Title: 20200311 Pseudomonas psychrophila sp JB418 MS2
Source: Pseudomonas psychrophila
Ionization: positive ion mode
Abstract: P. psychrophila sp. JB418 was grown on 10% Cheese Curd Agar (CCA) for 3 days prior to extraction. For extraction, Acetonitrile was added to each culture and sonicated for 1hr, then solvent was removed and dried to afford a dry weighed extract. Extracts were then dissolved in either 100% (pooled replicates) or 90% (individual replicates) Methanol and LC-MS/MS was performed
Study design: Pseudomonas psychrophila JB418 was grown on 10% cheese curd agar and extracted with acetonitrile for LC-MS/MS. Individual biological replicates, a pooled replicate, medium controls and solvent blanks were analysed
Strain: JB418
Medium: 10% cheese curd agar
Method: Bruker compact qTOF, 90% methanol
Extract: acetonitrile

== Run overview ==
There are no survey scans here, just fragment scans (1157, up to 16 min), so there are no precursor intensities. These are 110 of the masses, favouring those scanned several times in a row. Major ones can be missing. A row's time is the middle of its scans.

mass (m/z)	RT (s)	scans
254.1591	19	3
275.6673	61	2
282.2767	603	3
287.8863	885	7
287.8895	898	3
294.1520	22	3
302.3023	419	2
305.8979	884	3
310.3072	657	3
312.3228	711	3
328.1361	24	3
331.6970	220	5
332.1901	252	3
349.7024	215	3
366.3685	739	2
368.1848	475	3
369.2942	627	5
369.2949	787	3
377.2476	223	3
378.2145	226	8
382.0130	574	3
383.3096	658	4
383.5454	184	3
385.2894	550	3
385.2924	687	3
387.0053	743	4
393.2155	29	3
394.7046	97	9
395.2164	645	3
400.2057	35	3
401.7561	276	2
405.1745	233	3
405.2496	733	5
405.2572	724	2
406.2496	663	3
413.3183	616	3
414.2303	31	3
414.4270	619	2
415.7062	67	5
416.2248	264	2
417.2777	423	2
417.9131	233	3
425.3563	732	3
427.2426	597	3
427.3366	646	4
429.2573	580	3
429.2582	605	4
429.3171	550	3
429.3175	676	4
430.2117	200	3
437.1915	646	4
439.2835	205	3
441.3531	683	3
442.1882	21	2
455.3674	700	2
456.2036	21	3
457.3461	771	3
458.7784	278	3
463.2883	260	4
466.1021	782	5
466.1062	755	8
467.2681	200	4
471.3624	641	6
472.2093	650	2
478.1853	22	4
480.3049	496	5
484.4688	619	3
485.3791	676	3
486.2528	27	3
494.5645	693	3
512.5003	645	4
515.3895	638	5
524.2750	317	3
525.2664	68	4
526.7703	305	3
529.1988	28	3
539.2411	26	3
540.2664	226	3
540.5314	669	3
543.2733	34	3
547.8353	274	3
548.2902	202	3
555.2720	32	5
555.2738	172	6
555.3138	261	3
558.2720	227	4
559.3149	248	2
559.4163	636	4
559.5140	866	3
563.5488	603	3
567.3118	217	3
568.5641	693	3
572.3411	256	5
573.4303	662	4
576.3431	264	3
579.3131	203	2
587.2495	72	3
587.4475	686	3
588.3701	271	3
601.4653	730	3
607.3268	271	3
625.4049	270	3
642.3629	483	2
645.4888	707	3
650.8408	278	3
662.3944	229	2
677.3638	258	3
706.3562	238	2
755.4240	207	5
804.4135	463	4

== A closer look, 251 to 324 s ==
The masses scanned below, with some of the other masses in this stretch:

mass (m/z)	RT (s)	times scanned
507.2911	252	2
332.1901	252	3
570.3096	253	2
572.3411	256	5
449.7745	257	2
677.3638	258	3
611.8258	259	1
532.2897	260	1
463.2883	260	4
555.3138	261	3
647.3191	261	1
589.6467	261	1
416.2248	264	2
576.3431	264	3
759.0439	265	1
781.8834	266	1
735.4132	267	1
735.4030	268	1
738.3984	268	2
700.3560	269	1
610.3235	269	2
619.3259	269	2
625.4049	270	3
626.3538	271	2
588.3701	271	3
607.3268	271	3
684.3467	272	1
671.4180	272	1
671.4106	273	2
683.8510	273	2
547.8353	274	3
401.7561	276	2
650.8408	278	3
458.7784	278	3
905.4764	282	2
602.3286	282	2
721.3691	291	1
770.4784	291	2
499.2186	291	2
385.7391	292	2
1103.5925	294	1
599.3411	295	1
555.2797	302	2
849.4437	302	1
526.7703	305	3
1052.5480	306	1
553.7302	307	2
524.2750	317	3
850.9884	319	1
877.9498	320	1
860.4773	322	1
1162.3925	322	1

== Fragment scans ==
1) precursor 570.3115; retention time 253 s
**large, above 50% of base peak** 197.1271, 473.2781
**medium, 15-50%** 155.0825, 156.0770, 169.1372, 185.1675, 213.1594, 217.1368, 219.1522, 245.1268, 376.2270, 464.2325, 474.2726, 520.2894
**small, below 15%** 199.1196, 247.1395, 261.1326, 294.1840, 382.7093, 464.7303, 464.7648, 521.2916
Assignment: Best ion formula, uncertain: C26H44N5O9+. The call may need more than this one scan.
Assigned peaks:
- 155.0825 C7H11N2O2+
- 156.0770 C6H10N3O2+
- 199.1196 C8H15N4O2+
- 213.1594 C11H21N2O2+
- 247.1395 C9H19N4O4+
- 294.1840 C20H24NO+
- 464.2325 C18H34N5O9+
- 473.2781 C25H37N4O5+

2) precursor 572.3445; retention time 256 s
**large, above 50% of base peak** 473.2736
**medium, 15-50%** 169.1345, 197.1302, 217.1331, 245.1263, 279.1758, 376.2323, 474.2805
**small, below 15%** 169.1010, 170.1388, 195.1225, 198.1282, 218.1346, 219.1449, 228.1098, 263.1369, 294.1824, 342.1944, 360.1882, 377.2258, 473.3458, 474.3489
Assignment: Best ion formula, uncertain: C30H46N5O6+.
Assigned peaks:
- 169.1010 C13H13+
- 169.1345 C9H17N2O+
- 198.1282 C14H16N+
- 217.1331 C13H17N2O+
- 219.1449 C8H19N4O3+
- 228.1098 C8H14N5O3+
- 279.1758 C20H23O+
- 360.1882 C14H26N5O6+
- 376.2323 C19H30N5O3+
- 473.2736 C25H37N4O5+ (loss of C5H9NO)
- 473.3458 C27H45N4O3+ (loss of C3HNO3)
- 474.2805 C25H38N4O5+•

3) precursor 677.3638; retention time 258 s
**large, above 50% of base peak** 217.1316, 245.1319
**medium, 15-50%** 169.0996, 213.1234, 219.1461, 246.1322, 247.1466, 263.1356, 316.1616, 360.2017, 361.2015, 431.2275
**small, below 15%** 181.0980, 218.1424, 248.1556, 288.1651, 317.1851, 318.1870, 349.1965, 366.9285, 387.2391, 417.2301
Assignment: Best ion formula, uncertain: C36H49N6O7+.
Assigned peaks:
- 181.0980 C9H13N2O2+
- 213.1234 C10H17N2O3+
- 218.1424 C13H18N2O+•
- 245.1319 C19H17+
- 247.1466 C19H19+
- 263.1356 C9H19N4O5+
- 288.1651 C11H22N5O4+
- 316.1616 C12H22N5O5+
- 317.1851 C18H25N2O3+
- 318.1870 C22H24NO+
- 417.2301 C25H29N4O2+
Possible structures for C36H48N6O7 [M+H]+ (probability):
- CC(NC(=O)C(NC(=O)C(N)Cc1ccccc1)C(C)C)C(=O)N1CCCC1C(=O)NC(Cc1ccccc1)C(=O)N1CCCC1C(=O)O (45%)
- other (55%)

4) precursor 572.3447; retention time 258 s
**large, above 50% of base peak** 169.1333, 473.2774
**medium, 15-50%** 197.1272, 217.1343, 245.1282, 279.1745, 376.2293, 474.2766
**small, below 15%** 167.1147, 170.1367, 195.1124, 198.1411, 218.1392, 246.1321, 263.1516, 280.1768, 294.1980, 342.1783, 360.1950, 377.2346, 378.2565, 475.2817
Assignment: [M+H]+ of C30H45N5O6; a weak lead is CC(C)CC(NC(=O)C(Cc1ccccc1)NC(=O)C1CCCN1C(=O)C1CCCN1C(=O)C(N)C(C)C)C(=O)O or something close to it. Class: Polypeptides.
Assigned peaks:
- 167.1147 C4H15N4O3+
- 169.1333 C9H17N2O+
- 195.1124 C10H15N2O2+
- 217.1343 C13H17N2O+
- 245.1282 C14H17N2O2+
- 279.1745 C20H23O+
- 360.1950 C21H28O5+•
- 376.2293 C25H30NO2+
- 473.2774 C25H37N4O5+ (loss of C5H9NO)
- 474.2766 C29H36N3O3+
Possible structures for C30H45N5O6 [M+H]+ (probability):
- CC(C)CC(NC(=O)C(Cc1ccccc1)NC(=O)C1CCCN1C(=O)C1CCCN1C(=O)C(N)C(C)C)C(=O)O (30%)
- CCC(C)C(NC(=O)C(Cc1ccccc1)NC(=O)C1CCCN1C(=O)C1CCCN1C(=O)C(N)C(C)C)C(=O)O (in silico) (3%)
- other (67%)

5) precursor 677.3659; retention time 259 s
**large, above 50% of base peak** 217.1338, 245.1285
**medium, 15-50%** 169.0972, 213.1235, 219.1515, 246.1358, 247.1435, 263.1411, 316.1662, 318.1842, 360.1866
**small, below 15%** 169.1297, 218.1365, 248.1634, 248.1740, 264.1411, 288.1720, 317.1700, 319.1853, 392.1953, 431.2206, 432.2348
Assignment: Likely CC(NC(=O)C(NC(=O)C(N)Cc1ccccc1)C(C)C)C(=O)N1CCCC1C(=O)NC(Cc1ccccc1)C(=O)N1CCCC1C(=O)O or a close isomer (C36H48N6O7, [M+H]+). Class: Polypeptides.
Assigned peaks:
- 169.0972 C8H13N2O2+
- 213.1235 C10H17N2O3+
- 217.1338 C13H17N2O+
- 245.1285 C14H17N2O2+
- 246.1358 C12H16N5O+
- 247.1435 C14H19N2O2+
- 248.1634 C15H22NO2+
- 316.1662 C17H22N3O3+
- 318.1842 C22H24NO+
- 360.1866 C14H26N5O6+
- 432.2348 C24H34NO6+

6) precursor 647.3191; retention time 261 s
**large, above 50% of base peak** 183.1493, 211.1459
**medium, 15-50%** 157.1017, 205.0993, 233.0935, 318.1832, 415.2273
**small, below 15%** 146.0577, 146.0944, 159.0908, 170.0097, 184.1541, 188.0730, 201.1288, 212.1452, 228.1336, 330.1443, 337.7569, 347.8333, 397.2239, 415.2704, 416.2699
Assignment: Likely formula C31H46N6O7S ([M+H]+, ion C31H47N6O7S+).
Assigned peaks:
- 157.1017 C12H13+
- 159.0908 C10H11N2+
- 183.1493 C10H19N2O+
- 188.0730 C8H14NO2S+
- 212.1452 C12H22NS+
- 228.1336 C10H18N3O3+

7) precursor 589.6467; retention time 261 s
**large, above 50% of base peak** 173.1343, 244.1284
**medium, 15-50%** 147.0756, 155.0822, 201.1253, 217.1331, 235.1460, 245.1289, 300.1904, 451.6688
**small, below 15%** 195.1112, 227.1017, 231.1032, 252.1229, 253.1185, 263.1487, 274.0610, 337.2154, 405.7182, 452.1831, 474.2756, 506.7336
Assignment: Low-mass fragments fit 147.0756 C5H11N2O3+.

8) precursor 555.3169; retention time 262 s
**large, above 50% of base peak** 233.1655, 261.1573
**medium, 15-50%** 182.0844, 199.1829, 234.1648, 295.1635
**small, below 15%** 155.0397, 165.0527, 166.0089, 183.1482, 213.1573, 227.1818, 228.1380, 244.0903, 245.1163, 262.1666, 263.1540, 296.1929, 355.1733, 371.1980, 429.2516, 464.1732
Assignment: Best ion formula, uncertain: C30H43N4O6+.
Assigned peaks:
- 182.0844 C12H10N2+•
- 183.1482 C10H19N2O+
- 228.1380 C15H18NO+
- 233.1655 C14H21N2O+
- 245.1163 C15H17O3+
- 262.1666 C15H22N2O2+•
- 263.1540 C18H19N2+
- 295.1635 C15H23N2O4+
- 371.1980 C21H27N2O4+

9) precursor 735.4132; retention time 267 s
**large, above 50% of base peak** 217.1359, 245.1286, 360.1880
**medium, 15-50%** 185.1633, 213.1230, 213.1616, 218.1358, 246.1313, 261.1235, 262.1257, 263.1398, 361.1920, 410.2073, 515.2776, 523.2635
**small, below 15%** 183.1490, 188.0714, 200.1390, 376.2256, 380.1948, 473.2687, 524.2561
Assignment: [M+H]+ of C39H54N6O8; a weak lead is CC(C)CC(N)C(=O)NC(C(=O)NC(Cc1ccc(O)cc1)C(=O)N1CCCC1C(=O)NC(Cc1ccccc1)C(=O)N1CCCC1C(=O)O)C(C)C or something close to it. Class: Polypeptides.
Assigned peaks:
- 183.1490 C10H19N2O+
- 188.0714 C11H10NO2+
- 200.1390 C9H18N3O2+
- 213.1230 C10H17N2O3+
- 245.1286 C14H17N2O2+
- 261.1235 C14H17N2O3+
- 263.1398 C14H19N2O3+
- 360.1880 C14H26N5O6+
- 376.2256 C25H30NO2+
- 410.2073 C23H28N3O4+
Possible structures for C39H54N6O8 [M+H]+ (probability):
- CC(C)CC(N)C(=O)NC(C(=O)NC(Cc1ccc(O)cc1)C(=O)N1CCCC1C(=O)NC(Cc1ccccc1)C(=O)N1CCCC1C(=O)O)C(C)C (38%)
- CCC(C)C(NC(=O)C(N)C(C)C)C(=O)NC(Cc1ccc(O)cc1)C(=O)N1CCCC1C(=O)NC(Cc1ccccc1)C(=O)N1CCCC1C(=O)O (in silico) (3%)
- other (59%)

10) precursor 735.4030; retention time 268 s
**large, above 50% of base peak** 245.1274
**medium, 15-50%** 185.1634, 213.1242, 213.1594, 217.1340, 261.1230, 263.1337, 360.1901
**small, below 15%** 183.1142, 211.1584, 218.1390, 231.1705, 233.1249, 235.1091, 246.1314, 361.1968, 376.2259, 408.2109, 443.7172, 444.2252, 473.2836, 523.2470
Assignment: [M+H]+ of C39H54N6O8; a weak lead is CC(C)CC(N)C(=O)NC(C(=O)NC(Cc1ccc(O)cc1)C(=O)N1CCCC1C(=O)NC(Cc1ccccc1)C(=O)N1CCCC1C(=O)O)C(C)C or something close to it. Class: Polypeptides. A better scan would help confirm this.
Assigned peaks:
- 213.1242 C10H17N2O3+
- 213.1594 C11H21N2O2+
- 217.1340 C13H17N2O+
- 231.1705 C11H23N2O3+
- 233.1249 C8H17N4O4+
- 235.1091 C12H15N2O3+
- 245.1274 C14H17N2O2+
- 261.1230 C14H17N2O3+
- 263.1337 C9H19N4O5+
- 376.2259 C25H30NO2+
- 523.2470 C29H35N2O7+
Possible structures for C39H54N6O8 [M+H]+ (probability):
- CC(C)CC(N)C(=O)NC(C(=O)NC(Cc1ccc(O)cc1)C(=O)N1CCCC1C(=O)NC(Cc1ccccc1)C(=O)N1CCCC1C(=O)O)C(C)C (31%)
- other (69%)

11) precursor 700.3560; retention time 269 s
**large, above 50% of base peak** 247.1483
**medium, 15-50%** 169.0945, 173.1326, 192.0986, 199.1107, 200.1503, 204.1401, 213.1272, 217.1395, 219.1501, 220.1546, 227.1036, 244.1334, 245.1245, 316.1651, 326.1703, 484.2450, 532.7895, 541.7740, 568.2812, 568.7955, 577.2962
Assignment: Best formula C39H44F3N7O2 as [M+H]+; not identified further.
Assigned peaks:
- 169.0945 C6H12F3N2+
- 200.1503 C8H18N5O+
- 204.1401 C10H19FNO2+
- 220.1546 C11H18N5+
- 245.1245 C12H16F3N2+
- 577.2962 C36H38FN4O2+

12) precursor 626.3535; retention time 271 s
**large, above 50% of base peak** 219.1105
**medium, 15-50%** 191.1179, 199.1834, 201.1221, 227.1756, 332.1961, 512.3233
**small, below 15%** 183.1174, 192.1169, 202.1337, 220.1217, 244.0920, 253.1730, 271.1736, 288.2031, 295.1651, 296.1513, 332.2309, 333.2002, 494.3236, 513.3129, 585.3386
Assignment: Best ion formula, uncertain: C33H48N5O7+.
Assigned peaks:
- 183.1174 C14H15+
- 191.1179 C11H15N2O+
- 202.1337 C12H16N3+
- 220.1217 C12H16N2O2+•
- 227.1756 C12H23N2O2+
- 244.0920 C9H14N3O5+
- 288.2031 C12H26N5O3+
- 295.1651 C15H23N2O4+
- 296.1513 C16H18N5O+
- 332.1961 C18H26N3O3+
- 512.3233 C28H42N5O4+
Possible structures for C33H47N5O7 [M+H]+ (probability):
- CC(C)CC(NC(CCNC(=O)OCc1ccccc1)C(=O)O)C(=O)NC(Cc1ccccc1)C(=O)NCCN1CCOCC1 (8%)
- CC(C)CC(N)C(=O)NC(CC(C)C)C(=O)NC(C)C(=O)NC(Cc1ccccc1)C(=O)NC(Cc1ccc(O)cc1)C(=O)O (in silico) (3%)
- other (89%)

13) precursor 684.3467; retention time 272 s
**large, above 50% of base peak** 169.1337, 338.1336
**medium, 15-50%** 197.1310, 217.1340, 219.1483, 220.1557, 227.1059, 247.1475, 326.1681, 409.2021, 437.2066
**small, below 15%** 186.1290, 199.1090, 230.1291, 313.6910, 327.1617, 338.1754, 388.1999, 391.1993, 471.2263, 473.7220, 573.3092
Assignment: Formula C38H43F2N7O3 ([M+H]+), rings plus double bonds: 20. No structure assigned.
Assigned peaks:
- 169.1337 C9H17N2O+
- 186.1290 C10H17FNO+
- 199.1090 C7H12FN6+
- 219.1483 C13H19N2O+
- 388.1999 C24H26N3O2+

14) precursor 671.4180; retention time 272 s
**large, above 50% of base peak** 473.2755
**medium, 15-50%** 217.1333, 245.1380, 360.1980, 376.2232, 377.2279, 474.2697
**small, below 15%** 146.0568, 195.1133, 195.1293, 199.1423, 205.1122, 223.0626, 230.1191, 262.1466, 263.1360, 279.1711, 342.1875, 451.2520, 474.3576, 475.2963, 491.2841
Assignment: [M+H]+ of C35H54N6O7; a weak lead is CC(C)CC(NC(=O)C(Cc1ccccc1)NC(=O)C1CCCN1C(=O)C1CCCN1C(=O)C(NC(=O)C(N)C(C)C)C(C)C)C(=O)O or something close to it. Class: Polypeptides. A better scan would help confirm this.
Assigned peaks:
- 146.0568 C4H8N3O3+
- 195.1133 C10H15N2O2+
- 217.1333 C13H17N2O+
- 279.1711 C15H23N2O3+
- 360.1980 C24H26NO2+
- 376.2232 C20H30N3O4+
- 451.2520 C22H35N4O6+
- 473.2755 C25H37N4O5+
- 474.2697 C24H36N5O5+
- 475.2963 C30H39N2O3+
- 491.2841 C25H39N4O6+

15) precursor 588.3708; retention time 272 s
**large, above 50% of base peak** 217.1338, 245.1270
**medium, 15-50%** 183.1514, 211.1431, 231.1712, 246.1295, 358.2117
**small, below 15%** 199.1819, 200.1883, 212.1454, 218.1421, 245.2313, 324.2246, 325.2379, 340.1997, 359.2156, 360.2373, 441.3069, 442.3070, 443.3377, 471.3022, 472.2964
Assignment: Likely formula C31H49N5O6 ([M+H]+, ion C31H50N5O6+). Class: Polypeptides.
Assigned peaks:
- 211.1431 C11H19N2O2+
- 217.1338 C13H17N2O+
- 218.1421 C13H18N2O+•
- 231.1712 C11H23N2O3+
- 324.2246 C12H30N5O5+
- 358.2117 C20H28N3O3+
- 441.3069 C22H41N4O5+
- 442.3070 C26H40N3O3+
- 472.2964 C30H38N3O2+
Possible structures for C31H49N5O6 [M+H]+ (probability):
- CCC(C)C(NC(=O)C(NC(=O)C1CCCN1C(=O)C(N)Cc1ccccc1)C(C)CC)C(=O)NC(C(=O)O)C(C)C (15%)
- CCC(C)C(NC(=O)C1CCCN1C(=O)C(N)Cc1ccccc1)C(=O)NC(CC(C)C)C(=O)NC(C(=O)O)C(C)C (4%)
- other (81%)

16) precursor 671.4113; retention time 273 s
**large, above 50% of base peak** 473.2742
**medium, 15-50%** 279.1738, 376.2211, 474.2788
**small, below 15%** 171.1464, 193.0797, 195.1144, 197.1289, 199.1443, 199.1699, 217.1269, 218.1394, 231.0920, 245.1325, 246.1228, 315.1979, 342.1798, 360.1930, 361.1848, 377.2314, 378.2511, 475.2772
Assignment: [M+H]+ of C35H54N6O7; a weak lead is CC(C)CC(NC(=O)C(Cc1ccccc1)NC(=O)C1CCCN1C(=O)C1CCCN1C(=O)C(NC(=O)C(N)C(C)C)C(C)C)C(=O)O or something close to it. Class: Polypeptides.
Assigned peaks:
- 197.1289 C10H17N2O2+
- 199.1443 C10H19N2O2+
- 199.1699 C12H23O2+
- 245.1325 C19H17+
- 279.1738 C20H23O+
- 342.1798 C19H24N3O3+

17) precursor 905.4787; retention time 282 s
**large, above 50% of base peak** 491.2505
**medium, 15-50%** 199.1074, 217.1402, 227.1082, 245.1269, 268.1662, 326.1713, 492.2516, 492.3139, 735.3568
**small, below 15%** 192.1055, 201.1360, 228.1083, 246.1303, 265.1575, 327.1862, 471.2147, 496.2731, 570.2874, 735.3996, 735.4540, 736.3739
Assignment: Best ion formula, uncertain: C46H65N8O11+. Class: Carboxylic acids and derivatives.
Assigned peaks:
- 199.1074 C9H15N2O3+
- 217.1402 C7H17N6O2+
- 265.1575 C19H21O+
- 268.1662 C13H22N3O3+
Possible structures for C46H64N8O11 [M+H]+ (probability):
- CC(NC(=O)C(N)C(C)C)C(=O)N1CCCC1C(=O)NC(Cc1ccccc1)C(=O)N1CCCC1C(=O)NC(CCC(=O)O)C(=O)NC(C(=O)NC(Cc1ccccc1)C(=O)O)C(C)C (18%)
- CC(NC(=O)C(NC(=O)C(N)Cc1ccccc1)C(C)C)C(=O)N1CCCC1C(=O)NC(Cc1ccccc1)C(=O)N1CCCC1C(=O)NC(CCC(=O)O)C(=O)NC(C(=O)O)C(C)C (4%)
- other (78%)

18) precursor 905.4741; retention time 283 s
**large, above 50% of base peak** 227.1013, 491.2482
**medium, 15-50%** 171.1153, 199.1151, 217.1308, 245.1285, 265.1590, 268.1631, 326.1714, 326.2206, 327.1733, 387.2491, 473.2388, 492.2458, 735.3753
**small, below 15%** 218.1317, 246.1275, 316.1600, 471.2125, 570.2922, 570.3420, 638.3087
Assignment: Best ion formula, uncertain: C46H65N8O11+. Class: Carboxylic acids and derivatives.
Assigned peaks:
- 245.1285 C14H17N2O2+
- 246.1275 C18H16N+
- 265.1590 C19H21O+
Possible structures for C46H64N8O11 [M+H]+ (probability):
- CC(NC(=O)C(N)C(C)C)C(=O)N1CCCC1C(=O)NC(Cc1ccccc1)C(=O)N1CCCC1C(=O)NC(CCC(=O)O)C(=O)NC(C(=O)NC(Cc1ccccc1)C(=O)O)C(C)C (15%)
- CC(NC(=O)C(NC(=O)C(N)Cc1ccccc1)C(C)C)C(=O)N1CCCC1C(=O)NC(Cc1ccccc1)C(=O)N1CCCC1C(=O)NC(CCC(=O)O)C(=O)NC(C(=O)O)C(C)C (4%)
- other (81%)

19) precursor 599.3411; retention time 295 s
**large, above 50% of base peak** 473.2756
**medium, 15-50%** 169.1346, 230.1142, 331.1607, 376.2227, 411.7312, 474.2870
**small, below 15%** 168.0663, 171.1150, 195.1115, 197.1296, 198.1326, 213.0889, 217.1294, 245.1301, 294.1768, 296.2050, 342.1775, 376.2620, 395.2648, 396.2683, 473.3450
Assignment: Low-mass fragments fit 169.1346 C9H17N2O+, 168.0663 C8H10NO3+.

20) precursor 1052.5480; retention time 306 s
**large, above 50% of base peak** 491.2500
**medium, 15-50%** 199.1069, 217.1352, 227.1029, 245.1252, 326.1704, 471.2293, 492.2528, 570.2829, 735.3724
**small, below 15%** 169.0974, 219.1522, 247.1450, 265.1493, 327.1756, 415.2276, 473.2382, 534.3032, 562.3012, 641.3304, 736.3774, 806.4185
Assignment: [M+H]+ of C55H73N9O12; a weak lead is CC(NC(=O)C(NC(=O)C(N)Cc1ccccc1)C(C)C)C(=O)N1CCCC1C(=O)NC(Cc1ccccc1)C(=O)N1CCCC1C(=O)NC(CCC(=O)O)C(=O)NC(C(=O)NC(Cc1ccccc1)C(=O)O)C(C)C or something close to it. Class: Carboxylic acids and derivatives.
Assigned peaks:
- 169.0974 C8H13N2O2+
- 199.1069 C9H15N2O3+
- 247.1450 C14H19N2O2+

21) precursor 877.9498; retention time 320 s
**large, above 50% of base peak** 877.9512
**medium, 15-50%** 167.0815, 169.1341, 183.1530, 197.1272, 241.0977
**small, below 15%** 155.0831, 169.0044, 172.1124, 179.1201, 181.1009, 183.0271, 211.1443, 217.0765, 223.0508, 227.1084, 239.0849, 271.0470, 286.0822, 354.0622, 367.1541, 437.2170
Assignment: Low-mass fragments fit 172.1124 C12H14N+, 169.1341 C9H17N2O+.

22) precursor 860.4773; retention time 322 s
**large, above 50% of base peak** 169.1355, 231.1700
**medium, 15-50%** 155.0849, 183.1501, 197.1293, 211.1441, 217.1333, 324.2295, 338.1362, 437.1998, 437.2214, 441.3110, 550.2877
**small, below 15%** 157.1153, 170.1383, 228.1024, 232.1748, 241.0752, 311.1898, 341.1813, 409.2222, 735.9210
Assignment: Low-mass fragments fit 155.0849 C12H11+.

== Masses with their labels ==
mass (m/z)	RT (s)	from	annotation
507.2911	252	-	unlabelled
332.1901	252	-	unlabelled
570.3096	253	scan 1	tentatively C26H44N5O9+
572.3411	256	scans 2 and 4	tentatively CC(C)CC(NC(=O)C(Cc1ccccc1)NC(=O)C1CCCN1C(=O)C1CCCN1C(=O)C(N)C(C)C)C(=O)O or an isomer, C30H45N5O6 [M+H]+
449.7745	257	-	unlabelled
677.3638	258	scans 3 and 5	likely CC(NC(=O)C(NC(=O)C(N)Cc1ccccc1)C(C)C)C(=O)N1CCCC1C(=O)NC(Cc1ccccc1)C(=O)N1CCCC1C(=O)O or an isomer, C36H48N6O7 [M+H]+
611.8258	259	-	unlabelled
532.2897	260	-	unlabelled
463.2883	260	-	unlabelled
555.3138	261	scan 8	tentatively C30H43N4O6+
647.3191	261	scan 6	probably C31H46N6O7S [M+H]+
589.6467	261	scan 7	unlabelled
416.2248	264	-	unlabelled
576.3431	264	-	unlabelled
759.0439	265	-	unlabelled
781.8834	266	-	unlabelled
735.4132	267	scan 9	tentatively CC(C)CC(N)C(=O)NC(C(=O)NC(Cc1ccc(O)cc1)C(=O)N1CCCC1C(=O)NC(Cc1ccccc1)C(=O)N1CCCC1C(=O)O)C(C)C or an isomer, C39H54N6O8 [M+H]+
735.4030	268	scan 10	tentatively CC(C)CC(N)C(=O)NC(C(=O)NC(Cc1ccc(O)cc1)C(=O)N1CCCC1C(=O)NC(Cc1ccccc1)C(=O)N1CCCC1C(=O)O)C(C)C or an isomer, C39H54N6O8 [M+H]+
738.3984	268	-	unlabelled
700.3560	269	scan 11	probably C39H44F3N7O2 [M+H]+
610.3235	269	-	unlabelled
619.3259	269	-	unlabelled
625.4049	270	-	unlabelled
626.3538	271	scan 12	tentatively C33H48N5O7+
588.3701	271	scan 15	probably C31H49N5O6 [M+H]+
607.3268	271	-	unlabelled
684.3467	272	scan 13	probably C38H43F2N7O3 [M+H]+
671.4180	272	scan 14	tentatively CC(C)CC(NC(=O)C(Cc1ccccc1)NC(=O)C1CCCN1C(=O)C1CCCN1C(=O)C(NC(=O)C(N)C(C)C)C(C)C)C(=O)O or an isomer, C35H54N6O7 [M+H]+
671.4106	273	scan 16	tentatively CC(C)CC(NC(=O)C(Cc1ccccc1)NC(=O)C1CCCN1C(=O)C1CCCN1C(=O)C(NC(=O)C(N)C(C)C)C(C)C)C(=O)O or an isomer, C35H54N6O7 [M+H]+
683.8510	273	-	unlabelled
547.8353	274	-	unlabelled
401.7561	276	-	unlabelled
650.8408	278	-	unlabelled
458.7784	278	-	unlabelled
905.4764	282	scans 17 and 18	tentatively C46H65N8O11+
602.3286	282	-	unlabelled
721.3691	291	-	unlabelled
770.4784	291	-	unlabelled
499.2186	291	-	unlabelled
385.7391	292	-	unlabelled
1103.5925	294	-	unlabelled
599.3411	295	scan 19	unlabelled
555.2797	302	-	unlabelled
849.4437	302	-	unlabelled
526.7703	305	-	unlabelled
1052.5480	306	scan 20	tentatively CC(NC(=O)C(NC(=O)C(N)Cc1ccccc1)C(C)C)C(=O)N1CCCC1C(=O)NC(Cc1ccccc1)C(=O)N1CCCC1C(=O)NC(CCC(=O)O)C(=O)NC(C(=O)NC(Cc1ccccc1)C(=O)O)C(C)C or an isomer, C55H73N9O12 [M+H]+
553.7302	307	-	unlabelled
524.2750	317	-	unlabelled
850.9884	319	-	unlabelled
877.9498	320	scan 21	unlabelled
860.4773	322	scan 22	unlabelled
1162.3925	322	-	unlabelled